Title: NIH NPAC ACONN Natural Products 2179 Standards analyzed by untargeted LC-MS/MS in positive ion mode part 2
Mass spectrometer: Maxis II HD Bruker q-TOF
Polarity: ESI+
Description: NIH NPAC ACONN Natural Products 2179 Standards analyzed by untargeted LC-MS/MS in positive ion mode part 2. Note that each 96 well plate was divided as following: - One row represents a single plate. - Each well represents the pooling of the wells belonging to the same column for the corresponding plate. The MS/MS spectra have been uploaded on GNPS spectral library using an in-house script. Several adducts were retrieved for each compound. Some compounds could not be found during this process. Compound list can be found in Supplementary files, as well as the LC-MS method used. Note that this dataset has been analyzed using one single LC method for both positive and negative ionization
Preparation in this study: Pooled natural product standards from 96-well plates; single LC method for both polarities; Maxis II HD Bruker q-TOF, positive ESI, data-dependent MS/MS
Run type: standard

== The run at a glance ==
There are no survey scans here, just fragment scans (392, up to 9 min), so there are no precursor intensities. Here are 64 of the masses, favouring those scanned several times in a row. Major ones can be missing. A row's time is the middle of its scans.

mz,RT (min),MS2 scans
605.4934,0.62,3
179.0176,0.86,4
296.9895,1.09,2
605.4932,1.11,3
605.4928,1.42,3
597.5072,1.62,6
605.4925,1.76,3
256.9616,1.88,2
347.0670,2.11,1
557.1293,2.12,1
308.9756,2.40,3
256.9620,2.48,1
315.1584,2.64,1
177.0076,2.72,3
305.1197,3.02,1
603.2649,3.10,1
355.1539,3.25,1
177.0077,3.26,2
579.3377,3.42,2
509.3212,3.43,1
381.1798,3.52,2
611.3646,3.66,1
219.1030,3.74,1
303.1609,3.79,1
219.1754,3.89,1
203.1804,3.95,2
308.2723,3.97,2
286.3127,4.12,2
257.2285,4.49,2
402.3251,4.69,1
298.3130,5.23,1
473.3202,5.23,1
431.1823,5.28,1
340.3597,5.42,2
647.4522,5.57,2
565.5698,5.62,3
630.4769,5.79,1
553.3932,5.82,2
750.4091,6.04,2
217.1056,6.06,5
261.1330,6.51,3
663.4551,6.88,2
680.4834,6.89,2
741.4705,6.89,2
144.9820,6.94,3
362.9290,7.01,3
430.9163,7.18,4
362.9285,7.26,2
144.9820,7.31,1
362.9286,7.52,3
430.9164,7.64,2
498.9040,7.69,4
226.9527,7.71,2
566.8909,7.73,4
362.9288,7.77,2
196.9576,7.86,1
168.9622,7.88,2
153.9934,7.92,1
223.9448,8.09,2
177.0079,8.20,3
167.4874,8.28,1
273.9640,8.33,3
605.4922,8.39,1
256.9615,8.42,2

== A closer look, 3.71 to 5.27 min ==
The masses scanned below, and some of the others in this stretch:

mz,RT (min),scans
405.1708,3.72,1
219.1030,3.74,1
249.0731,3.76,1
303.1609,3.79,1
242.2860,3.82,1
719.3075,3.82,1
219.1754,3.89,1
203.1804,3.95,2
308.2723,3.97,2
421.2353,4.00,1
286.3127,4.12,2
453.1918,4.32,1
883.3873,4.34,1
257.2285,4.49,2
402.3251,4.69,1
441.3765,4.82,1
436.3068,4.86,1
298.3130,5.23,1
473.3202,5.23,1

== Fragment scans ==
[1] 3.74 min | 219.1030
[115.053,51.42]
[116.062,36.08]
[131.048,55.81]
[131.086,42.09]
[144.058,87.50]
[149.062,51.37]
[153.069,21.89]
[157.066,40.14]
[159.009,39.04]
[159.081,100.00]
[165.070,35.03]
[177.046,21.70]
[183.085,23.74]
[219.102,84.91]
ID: Ion formula C13H15O3+; adduct and structure open.

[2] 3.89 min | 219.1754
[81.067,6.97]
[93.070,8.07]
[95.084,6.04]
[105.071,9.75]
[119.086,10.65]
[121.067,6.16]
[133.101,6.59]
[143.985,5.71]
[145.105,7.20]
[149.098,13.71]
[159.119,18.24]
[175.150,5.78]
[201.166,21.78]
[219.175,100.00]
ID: Ion formula C15H23O+; adduct and structure open.

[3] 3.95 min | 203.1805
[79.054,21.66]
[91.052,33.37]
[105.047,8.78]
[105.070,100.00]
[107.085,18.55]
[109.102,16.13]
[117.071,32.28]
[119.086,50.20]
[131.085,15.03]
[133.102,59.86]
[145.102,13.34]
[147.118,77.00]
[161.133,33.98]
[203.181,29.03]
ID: Ion formula C15H23+; adduct and structure open.

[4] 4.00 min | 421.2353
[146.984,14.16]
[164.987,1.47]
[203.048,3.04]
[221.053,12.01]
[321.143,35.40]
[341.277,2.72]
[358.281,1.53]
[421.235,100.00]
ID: Likely formula C18H39O7P ([M+Na]+, ion C18H39NaO7P+).
Structure candidates for C18H39O7P [M+Na]+, most likely first:
  Tri(butoxyethyl)phosphate, CCCCOCCOP(=O)(OCCOCCCC)OCCOCCCC, p=16%
  other, p=84%

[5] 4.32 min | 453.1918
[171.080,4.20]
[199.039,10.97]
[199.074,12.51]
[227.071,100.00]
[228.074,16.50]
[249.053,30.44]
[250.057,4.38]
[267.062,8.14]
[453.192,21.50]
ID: Best structure, with high confidence: CC(C)CC(=O)OC1c2c(ccc3ccc(=O)oc23)OC1C(C)(C)OC(=O)CC(C)C (C24H30O7, [M+Na]+).
Structure candidates for C24H30O7 [M+Na]+, most likely first:
  CC(C)CC(=O)OC1c2c(ccc3ccc(=O)oc23)OC1C(C)(C)OC(=O)CC(C)C, p=100%
  other, p=0%

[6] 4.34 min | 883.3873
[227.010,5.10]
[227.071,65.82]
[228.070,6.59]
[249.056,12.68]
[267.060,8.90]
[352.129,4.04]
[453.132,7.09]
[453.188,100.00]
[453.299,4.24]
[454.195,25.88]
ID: Ion formula C48H60NaO14+; adduct and structure open.

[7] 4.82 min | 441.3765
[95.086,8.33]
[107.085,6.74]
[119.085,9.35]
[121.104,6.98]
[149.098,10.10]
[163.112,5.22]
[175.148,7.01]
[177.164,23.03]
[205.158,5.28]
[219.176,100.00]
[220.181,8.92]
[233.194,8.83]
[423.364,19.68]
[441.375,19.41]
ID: Likely formula C30H48O2 ([M+H]+, ion C30H49O2+).

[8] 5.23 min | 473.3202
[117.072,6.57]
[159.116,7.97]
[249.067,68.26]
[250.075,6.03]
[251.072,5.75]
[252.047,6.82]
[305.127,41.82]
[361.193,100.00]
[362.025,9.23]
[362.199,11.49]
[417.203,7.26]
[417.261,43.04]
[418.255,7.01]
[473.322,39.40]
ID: Likely formula C29H45O3P ([M+H]+, ion C29H46O3P+). Likely class: Benzene and substituted derivatives.
Structure candidates for C29H45O3P [M+H]+, most likely first:
  CC(C)(C)c1ccc(OP(C)(=O)Oc2ccc(C(C)(C)C)cc2C(C)(C)C)c(C(C)(C)C)c1, p=25%
  bis(2,4-ditert-butylphenyl) methyl phosphite, COP(Oc1ccc(C(C)(C)C)cc1C(C)(C)C)Oc1ccc(C(C)(C)C)cc1C(C)(C)C, p=14%
  Cc1cc(C(C)(C)C)c(OP(O)Oc2ccc(C(C)(C)C)cc2C(C)(C)C)c(C(C)(C)C)c1, p=11%
  other, p=50%

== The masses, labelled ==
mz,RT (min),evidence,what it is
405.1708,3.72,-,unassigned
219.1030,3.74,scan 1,C13H15O3+
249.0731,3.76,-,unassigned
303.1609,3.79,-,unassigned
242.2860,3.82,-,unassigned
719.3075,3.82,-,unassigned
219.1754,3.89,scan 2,C15H23O+
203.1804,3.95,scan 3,C15H23+
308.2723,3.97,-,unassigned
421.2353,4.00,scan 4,probably C18H39O7P [M+Na]+
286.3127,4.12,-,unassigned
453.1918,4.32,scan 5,"CC(C)CC(=O)OC1c2c(ccc3ccc(=O)oc23)OC1C(C)(C)OC(=O)CC(C)C, C24H30O7 [M+Na]+"
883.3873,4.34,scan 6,C48H60NaO14+
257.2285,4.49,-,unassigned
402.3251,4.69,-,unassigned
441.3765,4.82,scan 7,probably C30H48O2 [M+H]+
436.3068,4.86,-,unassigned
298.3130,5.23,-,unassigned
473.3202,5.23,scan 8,probably C29H45O3P [M+H]+